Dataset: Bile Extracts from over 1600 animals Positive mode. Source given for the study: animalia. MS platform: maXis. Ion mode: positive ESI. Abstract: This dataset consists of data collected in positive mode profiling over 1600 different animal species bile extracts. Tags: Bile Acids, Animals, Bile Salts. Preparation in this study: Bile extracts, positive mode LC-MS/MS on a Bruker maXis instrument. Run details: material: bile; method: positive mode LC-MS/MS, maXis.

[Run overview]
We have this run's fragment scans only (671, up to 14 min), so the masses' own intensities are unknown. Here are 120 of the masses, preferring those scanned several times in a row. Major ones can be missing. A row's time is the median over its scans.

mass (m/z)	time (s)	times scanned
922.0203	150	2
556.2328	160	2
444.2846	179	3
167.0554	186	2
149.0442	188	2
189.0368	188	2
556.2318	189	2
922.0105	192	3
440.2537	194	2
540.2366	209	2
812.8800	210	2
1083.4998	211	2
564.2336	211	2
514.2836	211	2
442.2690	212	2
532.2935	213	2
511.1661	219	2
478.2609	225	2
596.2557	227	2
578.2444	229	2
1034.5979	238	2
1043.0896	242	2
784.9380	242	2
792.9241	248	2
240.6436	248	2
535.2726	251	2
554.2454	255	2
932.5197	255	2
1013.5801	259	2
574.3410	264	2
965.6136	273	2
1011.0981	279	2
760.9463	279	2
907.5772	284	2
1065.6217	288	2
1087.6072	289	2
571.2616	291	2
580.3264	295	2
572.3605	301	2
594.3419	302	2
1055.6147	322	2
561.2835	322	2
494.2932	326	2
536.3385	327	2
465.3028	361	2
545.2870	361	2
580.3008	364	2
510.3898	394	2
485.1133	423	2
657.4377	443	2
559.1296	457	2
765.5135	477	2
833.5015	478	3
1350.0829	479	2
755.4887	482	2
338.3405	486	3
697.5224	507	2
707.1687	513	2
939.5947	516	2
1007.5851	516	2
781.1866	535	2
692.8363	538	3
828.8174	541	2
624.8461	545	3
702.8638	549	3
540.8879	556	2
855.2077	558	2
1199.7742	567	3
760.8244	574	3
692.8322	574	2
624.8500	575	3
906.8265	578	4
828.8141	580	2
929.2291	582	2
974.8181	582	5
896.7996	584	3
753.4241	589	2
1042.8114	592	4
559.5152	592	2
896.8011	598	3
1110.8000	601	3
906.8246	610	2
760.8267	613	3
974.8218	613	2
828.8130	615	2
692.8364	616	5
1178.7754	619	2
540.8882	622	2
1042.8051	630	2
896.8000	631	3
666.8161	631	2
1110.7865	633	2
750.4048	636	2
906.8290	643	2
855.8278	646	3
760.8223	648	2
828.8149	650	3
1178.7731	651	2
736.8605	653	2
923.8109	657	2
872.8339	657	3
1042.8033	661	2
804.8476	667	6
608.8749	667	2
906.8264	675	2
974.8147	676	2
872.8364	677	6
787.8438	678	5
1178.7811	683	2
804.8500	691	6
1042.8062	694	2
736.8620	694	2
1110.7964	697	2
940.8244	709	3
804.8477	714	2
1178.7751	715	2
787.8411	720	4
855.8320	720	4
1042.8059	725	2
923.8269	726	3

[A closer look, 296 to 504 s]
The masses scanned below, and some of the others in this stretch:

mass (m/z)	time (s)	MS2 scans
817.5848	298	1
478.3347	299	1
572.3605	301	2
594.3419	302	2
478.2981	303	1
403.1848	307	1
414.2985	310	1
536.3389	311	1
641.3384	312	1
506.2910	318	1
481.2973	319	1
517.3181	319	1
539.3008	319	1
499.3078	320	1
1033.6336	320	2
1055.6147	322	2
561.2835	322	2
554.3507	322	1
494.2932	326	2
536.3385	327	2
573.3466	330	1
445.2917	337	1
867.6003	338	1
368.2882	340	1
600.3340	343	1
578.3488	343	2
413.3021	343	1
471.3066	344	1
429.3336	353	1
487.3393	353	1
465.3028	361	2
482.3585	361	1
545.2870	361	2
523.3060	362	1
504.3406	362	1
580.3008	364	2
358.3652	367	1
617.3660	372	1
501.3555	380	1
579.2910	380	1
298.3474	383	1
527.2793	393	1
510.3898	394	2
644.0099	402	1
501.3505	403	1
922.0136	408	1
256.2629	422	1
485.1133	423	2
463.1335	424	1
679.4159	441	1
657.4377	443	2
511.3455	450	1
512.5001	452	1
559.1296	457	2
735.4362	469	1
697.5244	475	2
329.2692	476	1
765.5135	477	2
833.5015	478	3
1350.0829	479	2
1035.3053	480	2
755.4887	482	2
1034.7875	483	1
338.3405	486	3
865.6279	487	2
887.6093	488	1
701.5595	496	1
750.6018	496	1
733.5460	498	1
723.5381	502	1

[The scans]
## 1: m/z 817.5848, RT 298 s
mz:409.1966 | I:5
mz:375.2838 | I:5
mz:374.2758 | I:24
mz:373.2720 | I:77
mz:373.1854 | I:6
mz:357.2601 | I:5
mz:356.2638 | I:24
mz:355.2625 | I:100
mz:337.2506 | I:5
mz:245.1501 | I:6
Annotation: The ion is C48H81O10+. (p = 1.00). Likely class: Steroids and steroid derivatives.
Assigned peaks:
  337.2506 C24H33O+
  355.2625 C24H35O2+
  357.2601 C20H37O5+
  373.1854 C18H29O8+
  373.2720 C24H37O3+

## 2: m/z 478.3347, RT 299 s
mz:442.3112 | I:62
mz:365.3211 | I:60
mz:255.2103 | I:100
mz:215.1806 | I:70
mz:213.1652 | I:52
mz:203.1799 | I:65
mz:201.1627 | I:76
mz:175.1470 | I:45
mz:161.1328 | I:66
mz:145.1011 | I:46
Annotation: Precursor loses 2 H2O to 442.3112. Low-mass fragments fit 161.1328 C12H17+, 145.1011 C11H13+. Formula candidates: C28H48NO3S+, score 0.41. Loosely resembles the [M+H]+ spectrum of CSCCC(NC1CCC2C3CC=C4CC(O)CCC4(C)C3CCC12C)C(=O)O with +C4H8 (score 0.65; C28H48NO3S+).

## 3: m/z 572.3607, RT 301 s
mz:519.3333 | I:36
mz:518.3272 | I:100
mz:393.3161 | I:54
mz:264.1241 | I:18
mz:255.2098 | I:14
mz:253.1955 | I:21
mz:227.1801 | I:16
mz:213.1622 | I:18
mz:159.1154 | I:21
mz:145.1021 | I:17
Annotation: Ion C30H54NO7S+, likely [M+H]+ of C30H53NO7S; structure open. (p = 0.86). Likely class: Steroids and steroid derivatives.
Assigned peaks:
  159.1154 C12H15+
  213.1622 C16H21+
  227.1801 C17H23+
  253.1955 C19H25+
  255.2098 C19H27+
  518.3272 C30H48NO4S+ (3 H2O lost)
Possible structures for C30H53NO7S [M+H]+ (probability):
  CC(CCC(C)C1CCC2C3C(O)CC4CC(O)CCC4(C)C3CC(O)C12C)C(C)C(=O)NCCS(=O)(=O)O (in silico): 11%
  CC(C)C(CCC(C)C1CCC2C3C(O)CC4CC(O)CCC4(C)C3CC(O)C12C)C(=O)NCCS(=O)(=O)O (in silico): 3%
  other: 86%

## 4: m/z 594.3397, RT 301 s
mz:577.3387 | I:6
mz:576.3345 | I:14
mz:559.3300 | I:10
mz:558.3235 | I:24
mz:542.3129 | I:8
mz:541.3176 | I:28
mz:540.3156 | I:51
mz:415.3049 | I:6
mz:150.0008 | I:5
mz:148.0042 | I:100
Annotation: Elutes with scan 3, and together they fit one molecule, C30H53NO7S, as [M+H]+ there and [M+Na]+ here. That would make the ion C30H53NNaO7S+.
Assigned peaks:
  148.0042 C2H7NNaO3S+
  576.3345 C30H51NNaO6S+ (H2O lost)
Possible structures for C30H53NO7S [M+Na]+ (probability):
  CC(CCC(C)C1CCC2C3C(O)CC4CC(O)CCC4(C)C3CC(O)C12C)C(C)C(=O)NCCS(=O)(=O)O (in silico): 11%
  CCC1C2CC(O)CCC2(C)C2CC(O)C3(C)C(C(C)CC(C)C(=O)NCCS(=O)(=O)O)CCC3C2C1(C)O: 5%
  CC(C)C(CCC(C)C1CCC2C3C(O)CC4CC(O)CCC4(C)C3CC(O)C12C)C(=O)NCCS(=O)(=O)O (in silico): 3%
  other: 81%

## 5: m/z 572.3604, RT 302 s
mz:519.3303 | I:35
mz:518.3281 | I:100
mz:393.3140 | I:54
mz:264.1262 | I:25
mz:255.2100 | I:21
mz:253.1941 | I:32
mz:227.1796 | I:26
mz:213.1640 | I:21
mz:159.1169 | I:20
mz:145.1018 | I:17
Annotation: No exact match. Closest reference: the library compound, CC(CCC(O)C(C)C(=O)NCCS(=O)(=O)O)C1CCC2C3C(O)CC4CC(O)CCC4(C)C3CC(O)C12C ([M+H-H2O]+ 556.3303), shifted by +16.0313 (+CH4). That gives C30H54NO7S+. The scaffold is a hypothesis.
Assigned peaks:
  145.1018 C11H13+
  159.1169 C12H15+
  213.1640 C16H21+
  227.1796 C17H23+
  253.1941 C19H25+
  255.2100 C19H27+
  264.1262 C11H22NO4S+
  518.3281 C30H48NO4S+ (3 H2O lost)

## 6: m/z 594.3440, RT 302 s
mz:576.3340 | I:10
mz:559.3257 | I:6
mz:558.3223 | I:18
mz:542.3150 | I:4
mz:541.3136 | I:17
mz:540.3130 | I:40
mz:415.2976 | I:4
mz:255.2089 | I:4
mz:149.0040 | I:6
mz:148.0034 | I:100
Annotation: Elutes with scan 3, and the two masses fit one molecule, C30H53NO7S, as [M+H]+ there and [M+Na]+ here. That would make the ion C30H53NNaO7S+.
Assigned peaks:
  576.3340 C30H51NNaO6S+ (H2O lost)

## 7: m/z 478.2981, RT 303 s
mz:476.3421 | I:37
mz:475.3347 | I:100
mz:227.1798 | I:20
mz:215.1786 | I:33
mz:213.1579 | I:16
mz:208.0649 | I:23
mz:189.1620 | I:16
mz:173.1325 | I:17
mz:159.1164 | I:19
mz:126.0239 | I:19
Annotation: Low-mass fragments fit 173.1325 C13H17+, 159.1164 C12H15+.

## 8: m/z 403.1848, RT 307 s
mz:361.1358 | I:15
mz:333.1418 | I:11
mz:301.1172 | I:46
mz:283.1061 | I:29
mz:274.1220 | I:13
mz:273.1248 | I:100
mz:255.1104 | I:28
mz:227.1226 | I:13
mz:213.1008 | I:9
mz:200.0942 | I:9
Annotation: Ion C21H27N2O6+, likely [M+H]+ of C21H26N2O6; structure open. (p = 0.80).
Assigned peaks:
  213.1008 C13H13N2O+ (C8H14O5 lost)
  227.1226 C7H19N2O6+ (C14H8 lost)
  255.1104 C15H15N2O2+ (C6H12O4 lost)
  273.1248 C20H17O+
  274.1220 C19H16NO+
  283.1061 C16H15N2O3+ (C5H12O3 lost)
  301.1172 C16H17N2O4+ (C5H10O2 lost)
  333.1418 C17H21N2O5+ (C4H6O lost)
  361.1358 C18H21N2O6+ (C3H6 lost)

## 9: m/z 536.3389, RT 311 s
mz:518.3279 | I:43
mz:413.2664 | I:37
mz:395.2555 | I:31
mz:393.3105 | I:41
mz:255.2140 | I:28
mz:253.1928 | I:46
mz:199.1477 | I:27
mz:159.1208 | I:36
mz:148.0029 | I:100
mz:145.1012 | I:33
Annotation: Ion C26H51NO8P+, likely [M+H]+ of C26H50NO8P; structure open. This scan alone may not settle the call. (p = 0.72).
Assigned peaks:
  145.1012 C11H13+
  199.1477 C15H19+
  393.3105 C21H46O4P+ (C5H5NO4 lost)
  395.2555 C19H40O6P+ (C7H11NO2 lost)
  413.2664 C19H42O7P+ (C7H9NO lost)

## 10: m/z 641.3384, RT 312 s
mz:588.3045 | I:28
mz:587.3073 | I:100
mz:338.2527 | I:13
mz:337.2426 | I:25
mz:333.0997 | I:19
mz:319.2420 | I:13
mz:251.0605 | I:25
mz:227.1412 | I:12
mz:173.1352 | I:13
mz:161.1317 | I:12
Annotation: Precursor loses 3 H2O to 587.3073. Low-mass fragments fit 161.1317 C12H17+.

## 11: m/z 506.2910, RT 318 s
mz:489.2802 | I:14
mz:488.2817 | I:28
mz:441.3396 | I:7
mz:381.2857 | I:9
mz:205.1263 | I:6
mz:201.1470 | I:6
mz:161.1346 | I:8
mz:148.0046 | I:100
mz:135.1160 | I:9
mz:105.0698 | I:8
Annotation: Taurolithocholic acid, CC(CCC(=O)NCCS(=O)(=O)O)C1CCC2C3CCC4CC(O)CCC4(C)C3CCC12C or a close isomer (C26H45NO5S, [M+Na]+). (p = 0.93). Likely class: Steroids and steroid derivatives.
Assigned peaks:
  105.0698 C8H9+
  135.1160 C10H15+
  161.1346 C9H21S+
  201.1470 C11H21O3+
  205.1263 C10H21O2S+
  488.2817 C26H43NNaO4S+ (H2O lost)
Possible structures for C26H45NO5S [M+Na]+ (probability):
  Taurolithocholic acid, CC(CCC(=O)NCCS(=O)(=O)O)C1CCC2C3CCC4CC(O)CCC4(C)C3CCC12C: 20%
  CC(CCC(=O)NCCS(=O)(=O)O)C1CCC2C3C(O)CC4CCCCC4(C)C3CCC12C: 10%
  CCC1C(O)C2C3CCC(C(C)CC(=O)NS(C)(=O)=O)C3(C)CCC2C2(C)CCC(O)CC12: 5%
  other: 65%

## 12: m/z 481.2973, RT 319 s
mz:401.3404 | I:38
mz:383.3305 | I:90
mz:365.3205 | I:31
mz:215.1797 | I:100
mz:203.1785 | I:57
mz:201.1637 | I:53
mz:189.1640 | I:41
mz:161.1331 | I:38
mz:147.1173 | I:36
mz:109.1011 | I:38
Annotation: Best ion formula, uncertain: C27H45O5S+. (p = 0.67). Likely class: Steroids and steroid derivatives.
Assigned peaks:
  109.1011 C8H13+
  147.1173 C11H15+
  161.1331 C12H17+
  189.1640 C14H21+
  201.1637 C15H21+
  203.1785 C15H23+
  215.1797 C16H23+
  365.3205 C24H45S+ (C3O5 lost)
  383.3305 C27H43O+ (H2O4S lost)
  401.3404 C27H45O2+ (SO3 lost)

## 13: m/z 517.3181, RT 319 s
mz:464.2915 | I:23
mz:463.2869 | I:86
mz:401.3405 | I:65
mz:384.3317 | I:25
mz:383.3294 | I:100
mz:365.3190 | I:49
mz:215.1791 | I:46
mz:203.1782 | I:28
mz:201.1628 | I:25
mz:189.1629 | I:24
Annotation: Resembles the [M+H-H2O]+ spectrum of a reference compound (CC(CCCC(C)(O)COS(=O)(=O)O)C1CCC2C3C(O)CC4CC(O)CCC4(C)C3CC(O)C12C, m/z 515.3037); the precursor differs by +H2. That gives C27H49O7S+. Probably two more hydrogens (a reduced form); the site is not known. The link is tentative.
Assigned peaks:
  189.1629 C14H21+
  201.1628 C15H21+
  203.1782 C15H23+
  215.1791 C16H23+
  401.3405 C24H49O2S+ (C3O5 lost)
  463.2869 C27H43O4S+ (3 H2O lost)

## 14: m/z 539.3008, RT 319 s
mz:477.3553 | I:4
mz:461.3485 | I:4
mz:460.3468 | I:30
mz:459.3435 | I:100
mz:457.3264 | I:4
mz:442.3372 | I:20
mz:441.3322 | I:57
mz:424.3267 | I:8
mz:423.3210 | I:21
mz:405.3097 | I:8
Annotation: Ion C27H48NaO7S+, likely [M+Na]+ of C27H48O7S; structure open. (p = 0.96).
Assigned peaks:
  441.3322 C27H46NaO3+ (H2O4S lost)
  459.3435 C27H48NaO4+ (SO3 lost)
Possible structures for C27H48O7S [M+Na]+ (probability):
  CC(C)C(CCC(C)C1CC(O)C2C3CC(O)C4CC(O)CCC4(C)C3CCC12C)OS(=O)(=O)O: 7%
  CC(C)C(CCC(C)C1CCC2C3C(O)CC4CC(O)CCC4(C)C3CC(O)C12C)OS(=O)(=O)O (in silico): 3%
  other: 90%

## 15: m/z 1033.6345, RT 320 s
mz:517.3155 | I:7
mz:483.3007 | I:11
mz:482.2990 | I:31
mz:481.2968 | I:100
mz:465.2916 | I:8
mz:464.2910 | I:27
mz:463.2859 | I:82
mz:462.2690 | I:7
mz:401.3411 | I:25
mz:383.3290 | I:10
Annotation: Best ion formula, uncertain: C54H97O14S2+. (p = 0.83). Likely class: Steroids and steroid derivatives.
Assigned peaks:
  383.3290 C27H43O+

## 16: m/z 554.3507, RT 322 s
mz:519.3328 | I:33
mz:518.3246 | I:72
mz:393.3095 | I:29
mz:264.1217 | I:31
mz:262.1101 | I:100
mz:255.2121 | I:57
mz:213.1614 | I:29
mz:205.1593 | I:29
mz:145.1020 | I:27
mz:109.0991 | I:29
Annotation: The ion is C30H52NO6S+. (p = 0.96). Likely class: Steroids and steroid derivatives.
Assigned peaks:
  205.1593 C14H21O+
  213.1614 C16H21+
  255.2121 C16H31S+
  262.1101 C11H20NO4S+
  264.1217 C14H18NO4+
  518.3246 C30H48NO4S+ (2 H2O lost)

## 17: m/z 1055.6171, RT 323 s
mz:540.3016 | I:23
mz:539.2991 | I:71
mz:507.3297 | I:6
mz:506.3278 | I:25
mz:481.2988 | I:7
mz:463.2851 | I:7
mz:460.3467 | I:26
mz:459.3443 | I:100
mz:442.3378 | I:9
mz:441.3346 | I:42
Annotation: Elutes with scan 14, and together they fit one molecule, C27H48O7S, as [M+Na]+ there and [2M+Na]+ here. So this ion is probably C54H96NaO14S2+.

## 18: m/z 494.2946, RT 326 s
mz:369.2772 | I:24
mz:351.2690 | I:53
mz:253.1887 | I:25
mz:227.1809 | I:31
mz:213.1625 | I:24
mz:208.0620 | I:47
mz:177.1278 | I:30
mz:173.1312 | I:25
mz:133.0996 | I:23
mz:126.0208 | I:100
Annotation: The ion is C27H44NO5S+. (p = 0.92).
Assigned peaks:
  126.0208 C2H8NO3S+
  133.0996 C10H13+
  173.1312 C13H17+
  177.1278 C12H17O+
  208.0620 C7H14NO4S+
  213.1625 C16H21+
  227.1809 C14H27S+
  369.2772 C25H37O2+ (C2H7NO3S lost)
Possible structures (probability):
  CC(C1CC1C(=O)NCCS(=O)(=O)O)C1CCC2C3C(O)CC4CC(O)CCC4(C)C3CCC12C as [M+H-H2O]+: 13%
  CC(CCC(=O)NCCS(=O)(=O)O)C1CCC2C3C(CC(O)C12C)C1(C)CCC(O)CC1CC3(C)O as [M+H-2H2O]+ (in silico): 7%
  other: 80%

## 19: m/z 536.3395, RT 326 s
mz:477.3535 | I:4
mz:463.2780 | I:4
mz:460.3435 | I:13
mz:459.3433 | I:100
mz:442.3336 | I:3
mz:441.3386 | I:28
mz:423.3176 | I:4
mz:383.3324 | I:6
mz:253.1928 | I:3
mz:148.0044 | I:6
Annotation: Best ion formula, uncertain: C30H50NO5S+. This scan alone may not settle the call. (p = 0.75).
Assigned peaks:
  459.3433 C29H47O4+ (CH3NOS lost)

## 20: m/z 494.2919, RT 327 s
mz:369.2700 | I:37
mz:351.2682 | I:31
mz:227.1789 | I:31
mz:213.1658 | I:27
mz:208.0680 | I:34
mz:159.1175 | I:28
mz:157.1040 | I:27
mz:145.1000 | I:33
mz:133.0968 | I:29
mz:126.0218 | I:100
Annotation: Best ion formula, uncertain: C27H44NO5S+. (p = 0.89).
Assigned peaks:
  126.0218 C2H8NO3S+
  145.1000 C11H13+
  157.1040 C9H17S+
  159.1175 C12H15+
  213.1658 C13H25S+
  227.1789 C17H23+

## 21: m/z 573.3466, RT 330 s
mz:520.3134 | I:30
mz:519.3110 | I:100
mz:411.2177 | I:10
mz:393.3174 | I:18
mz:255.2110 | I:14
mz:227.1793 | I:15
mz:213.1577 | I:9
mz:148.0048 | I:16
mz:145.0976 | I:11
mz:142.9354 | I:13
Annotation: Precursor loses 3 H2O to 519.3110.

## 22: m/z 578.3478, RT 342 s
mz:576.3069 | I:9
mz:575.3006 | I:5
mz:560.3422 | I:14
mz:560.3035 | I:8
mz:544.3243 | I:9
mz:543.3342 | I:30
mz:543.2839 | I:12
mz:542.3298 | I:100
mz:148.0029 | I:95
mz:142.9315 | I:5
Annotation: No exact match. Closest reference: Taurodeoxycholic acid, CC(CCC(=O)NCCS(=O)(=O)O)C1CCC2C3CCC4CC(O)CCC4(C)C3CC(O)C12C ([M+Na]+ 522.2860), shifted by +56.0626 (+C4H8). Ion C30H53NNaO6S+, neutral C30H53NO6S. Treat the relationship as a lead only.

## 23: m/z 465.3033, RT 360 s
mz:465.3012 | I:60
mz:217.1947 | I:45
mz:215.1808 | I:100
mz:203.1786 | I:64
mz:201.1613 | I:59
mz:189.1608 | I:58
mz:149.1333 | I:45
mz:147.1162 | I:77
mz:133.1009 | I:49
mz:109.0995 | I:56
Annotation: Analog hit: 5beta-Cholestane-3alpha,7alpha,26-triol | CC(CO)CCCC(C)C1CCC2C3C(O)CC4CC(O)CCC4(C)C3CCC12C | [M+H-2H2O]+ | delta +79.9568 | +O3S. That gives C27H45O4S+. Most simply sulfate added, position undetermined. The formula is firmer than the structure.
Assigned peaks:
  109.0995 C8H13+
  133.1009 C10H13+
  147.1162 C11H15+
  203.1786 C15H23+
  215.1808 C13H27S+
  217.1947 C16H25+
  465.3012 C27H45O4S+ (precursor)

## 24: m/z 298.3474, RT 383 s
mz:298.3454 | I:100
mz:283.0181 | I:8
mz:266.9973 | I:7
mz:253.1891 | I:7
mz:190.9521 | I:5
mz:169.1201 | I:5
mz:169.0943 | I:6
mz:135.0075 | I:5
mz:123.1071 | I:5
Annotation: Best ion formula, uncertain: C20H44N+.

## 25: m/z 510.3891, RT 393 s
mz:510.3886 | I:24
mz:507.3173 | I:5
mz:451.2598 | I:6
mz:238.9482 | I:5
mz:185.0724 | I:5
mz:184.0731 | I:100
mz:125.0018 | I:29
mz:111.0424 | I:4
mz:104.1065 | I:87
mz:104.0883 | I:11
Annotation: Likely the lipid LPC O-18:0 (C26H56NO6P, [M+H]+). (p = 0.75).
Assigned peaks:
  104.1065 C5H14NO+
  111.0424 C6H7O2+
  184.0731 C5H15NO4P+
  510.3886 C26H57NO6P+ (precursor)

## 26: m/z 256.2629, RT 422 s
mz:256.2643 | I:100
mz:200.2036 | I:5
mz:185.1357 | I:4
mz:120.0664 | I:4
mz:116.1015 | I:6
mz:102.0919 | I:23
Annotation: The ion is C16H34NO+. (p = 0.93).
Assigned peaks:
  102.0919 C5H12NO+ (C11H22 lost)
  256.2643 C16H34NO+ (precursor)

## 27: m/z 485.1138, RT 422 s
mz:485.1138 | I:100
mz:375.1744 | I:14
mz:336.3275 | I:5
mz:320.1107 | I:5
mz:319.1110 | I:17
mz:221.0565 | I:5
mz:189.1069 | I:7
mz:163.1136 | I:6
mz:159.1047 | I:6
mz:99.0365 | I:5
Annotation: Best ion formula, uncertain: C23H21F3N2NaO3S+. This ion alone may not settle the call. (p = 0.83)

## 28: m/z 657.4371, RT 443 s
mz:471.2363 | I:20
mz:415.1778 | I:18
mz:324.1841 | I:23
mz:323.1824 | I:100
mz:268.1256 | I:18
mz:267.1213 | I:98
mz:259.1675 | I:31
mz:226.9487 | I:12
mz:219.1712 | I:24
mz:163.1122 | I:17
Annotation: Tentatively CC(C)(C)c1cc(CCC(=O)OCC(CO)(CO)COC(=O)CCc2cc(C(C)(C)C)c(O)c(C(C)(C)C)c2)cc(C(C)(C)C)c1O (C39H60O8, [M+H]+). (p = 0.63). Likely class: Benzene and substituted derivatives.
Assigned peaks:
  163.1122 C11H15O+
  259.1675 C17H23O2+
  267.1213 C14H19O5+
  323.1824 C18H27O5+
  471.2363 C27H35O7+ (C12H26O lost)
Possible structures for C39H60O8 [M+H]+ (probability):
  CC(C)(C)c1cc(CCC(=O)OCC(CO)(CO)COC(=O)CCc2cc(C(C)(C)C)c(O)c(C(C)(C)C)c2)cc(C(C)(C)C)c1O: 63%
  CC(C)(C)c1cc(CCC(=O)OCC(C)(COC(=O)CCc2cc(C(C)(C)C)c(O)c(C(C)(C)C)c2)C(O)O)cc(C(C)(C)C)c1O: 7%
  other: 30%

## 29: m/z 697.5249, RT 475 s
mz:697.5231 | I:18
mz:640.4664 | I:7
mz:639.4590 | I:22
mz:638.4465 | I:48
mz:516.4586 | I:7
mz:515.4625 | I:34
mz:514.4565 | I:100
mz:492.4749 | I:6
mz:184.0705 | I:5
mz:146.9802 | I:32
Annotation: Ion C37H75N2NaO6P+, likely [M+Na]+ of C37H75N2O6P; structure open. (p = 0.97).
Assigned peaks:
  638.4465 C34H66NNaO6P+ (C3H9N lost)
  640.4664 C34H68NNaO6P+ (C3H7N lost)
  697.5231 C37H75N2NaO6P+ (precursor)

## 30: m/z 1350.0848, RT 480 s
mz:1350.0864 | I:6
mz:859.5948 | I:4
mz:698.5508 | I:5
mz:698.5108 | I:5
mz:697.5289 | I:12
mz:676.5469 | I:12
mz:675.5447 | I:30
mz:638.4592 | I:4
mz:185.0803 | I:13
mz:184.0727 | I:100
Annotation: Elutes with scan 29, and the two masses fit one molecule, C37H75N2O6P, as [M+Na]+ there and [2M+H]+ here. The ion is then C74H151N4O12P2+.
Assigned peaks:
  184.0727 C5H15NO4P+
  1350.0864 C74H151N4O12P2+ (precursor)

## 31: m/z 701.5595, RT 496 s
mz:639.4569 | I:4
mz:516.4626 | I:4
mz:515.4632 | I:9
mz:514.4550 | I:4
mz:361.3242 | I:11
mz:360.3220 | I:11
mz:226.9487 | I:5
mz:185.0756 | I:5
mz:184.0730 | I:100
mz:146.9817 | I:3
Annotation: Ion C39H78N2O6P+, likely [M+H]+ of C39H77N2O6P; structure open. (p = 1.00). Likely class: Sphingolipids.
Assigned peaks:
  184.0730 C5H15NO4P+

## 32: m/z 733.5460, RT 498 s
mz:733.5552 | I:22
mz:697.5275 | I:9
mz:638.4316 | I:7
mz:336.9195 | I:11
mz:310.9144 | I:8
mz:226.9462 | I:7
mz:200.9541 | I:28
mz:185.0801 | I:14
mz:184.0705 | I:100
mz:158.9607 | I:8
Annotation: Best ion formula, uncertain: C39H78N2O8P+.

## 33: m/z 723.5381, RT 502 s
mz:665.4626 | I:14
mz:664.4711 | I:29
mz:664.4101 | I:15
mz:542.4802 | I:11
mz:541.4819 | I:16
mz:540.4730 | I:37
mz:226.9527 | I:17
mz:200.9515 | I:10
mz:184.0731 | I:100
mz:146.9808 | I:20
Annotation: Best ion formula, uncertain: C39H77N2NaO6P+. (p = 0.76).
Assigned peaks:
  665.4626 C35H67N2NaO6P+ (C4H10 lost)

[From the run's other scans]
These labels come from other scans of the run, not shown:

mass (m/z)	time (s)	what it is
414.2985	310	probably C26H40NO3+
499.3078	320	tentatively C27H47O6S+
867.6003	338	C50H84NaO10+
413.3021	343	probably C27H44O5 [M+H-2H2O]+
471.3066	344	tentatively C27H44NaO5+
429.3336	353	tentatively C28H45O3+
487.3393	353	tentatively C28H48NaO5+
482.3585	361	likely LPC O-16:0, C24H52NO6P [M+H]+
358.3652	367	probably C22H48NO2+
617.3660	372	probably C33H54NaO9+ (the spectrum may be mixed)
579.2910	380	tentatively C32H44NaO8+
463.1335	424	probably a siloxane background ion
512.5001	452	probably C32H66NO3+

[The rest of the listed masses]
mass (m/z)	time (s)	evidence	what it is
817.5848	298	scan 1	C48H81O10+
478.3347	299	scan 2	not assigned
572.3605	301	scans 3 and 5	probably C30H53NO7S [M+H]+
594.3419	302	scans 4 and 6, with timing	probably [M+Na]+ of the molecule that gives 572.3605 (C30H53NO7S)
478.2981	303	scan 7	not assigned
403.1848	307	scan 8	probably C21H26N2O6 [M+H]+
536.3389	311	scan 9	probably C26H50NO8P [M+H]+
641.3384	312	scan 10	not assigned
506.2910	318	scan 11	Taurolithocholic acid or an isomer, C26H45NO5S [M+Na]+
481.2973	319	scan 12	tentatively C27H45O5S+
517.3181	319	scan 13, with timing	probably [M+H]+ of the molecule that gives 539.3008 (C27H48O7S)
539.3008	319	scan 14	probably C27H48O7S [M+Na]+
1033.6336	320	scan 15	tentatively C54H97O14S2+
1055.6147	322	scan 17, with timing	probably [2M+Na]+ of the molecule that gives 539.3008 (C27H48O7S)
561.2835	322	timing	probably [M+2Na-H]+ of the molecule that gives 539.3008 (C27H48O7S)
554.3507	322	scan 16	C30H52NO6S+
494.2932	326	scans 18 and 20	C27H44NO5S+
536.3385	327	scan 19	tentatively C30H50NO5S+
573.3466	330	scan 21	not assigned
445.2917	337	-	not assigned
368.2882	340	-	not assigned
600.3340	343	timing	probably [M+2Na-H]+ of the molecule that gives 578.3488 (C30H53NO6S)
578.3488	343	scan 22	probably C30H53NO6S [M+Na]+
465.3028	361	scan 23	C27H45O4S+
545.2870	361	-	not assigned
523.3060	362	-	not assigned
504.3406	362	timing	probably [M+Na]+ of the molecule that gives 482.3585 (likely LPC O-16:0)
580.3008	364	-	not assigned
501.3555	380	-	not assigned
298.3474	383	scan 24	tentatively C20H44N+
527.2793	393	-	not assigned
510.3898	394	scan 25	likely LPC O-18:0, C26H56NO6P [M+H]+
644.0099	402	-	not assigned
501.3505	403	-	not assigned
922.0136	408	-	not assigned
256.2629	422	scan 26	C16H34NO+
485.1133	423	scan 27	tentatively C23H21F3N2NaO3S+
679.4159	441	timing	probably [M+Na]+ of the molecule that gives 657.4377 (C39H60O8), usually a lab contaminant
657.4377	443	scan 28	tentatively CC(C)(C)c1cc(CCC(=O)OCC(CO)(CO)COC(=O)CCc2cc(C(C)(C)C)c(O)c(C(C)(C)C)c2)cc(C(C)(C)C)c1O, C39H60O8 [M+H]+, usually a lab contaminant
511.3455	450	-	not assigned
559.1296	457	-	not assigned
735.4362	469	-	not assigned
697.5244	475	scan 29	probably C37H75N2O6P [M+Na]+
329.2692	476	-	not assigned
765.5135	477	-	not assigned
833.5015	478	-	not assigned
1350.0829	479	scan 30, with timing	probably [2M+H]+ of the molecule that gives 697.5244 (C37H75N2O6P)
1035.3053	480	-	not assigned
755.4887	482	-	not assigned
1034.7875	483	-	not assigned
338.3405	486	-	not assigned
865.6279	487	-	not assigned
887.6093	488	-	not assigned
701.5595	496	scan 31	probably C39H77N2O6P [M+H]+
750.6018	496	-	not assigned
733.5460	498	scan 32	tentatively C39H78N2O8P+
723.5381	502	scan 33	tentatively C39H77N2NaO6P+

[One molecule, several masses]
- At 301 s, 2 masses probably come from one molecule, C30H53NO7S: 572.3605 [M+H]+ and 594.3419 [M+Na]+.
- At 319 s, 4 masses probably come from one molecule, C27H48O7S: 539.3008 [M+Na]+, 517.3181 [M+H]+, 561.2835 [M+2Na-H]+ and 1055.6147 [2M+Na]+.
- At 343 s, 2 masses probably come from one molecule, C30H53NO6S: 578.3488 [M+Na]+ and 600.3340 [M+2Na-H]+.
- At 361 s, 2 masses probably come from one molecule, likely LPC O-16:0 (C24H52NO6P): 482.3585 [M+H]+ and 504.3406 [M+Na]+.
- At 443 s, 2 masses probably come from one molecule, tentatively CC(C)(C)c1cc(CCC(=O)OCC(CO)(CO)COC(=O)CCc2cc(C(C)(C)C)c(O)c(C(C)(C)C)c2)cc(C(C)(C)C)c1O (C39H60O8), usually a lab contaminant: 657.4377 [M+H]+ and 679.4159 [M+Na]+.
- At 475 s, 2 masses probably come from one molecule, C37H75N2O6P: 697.5244 [M+Na]+ and 1350.0829 [2M+H]+.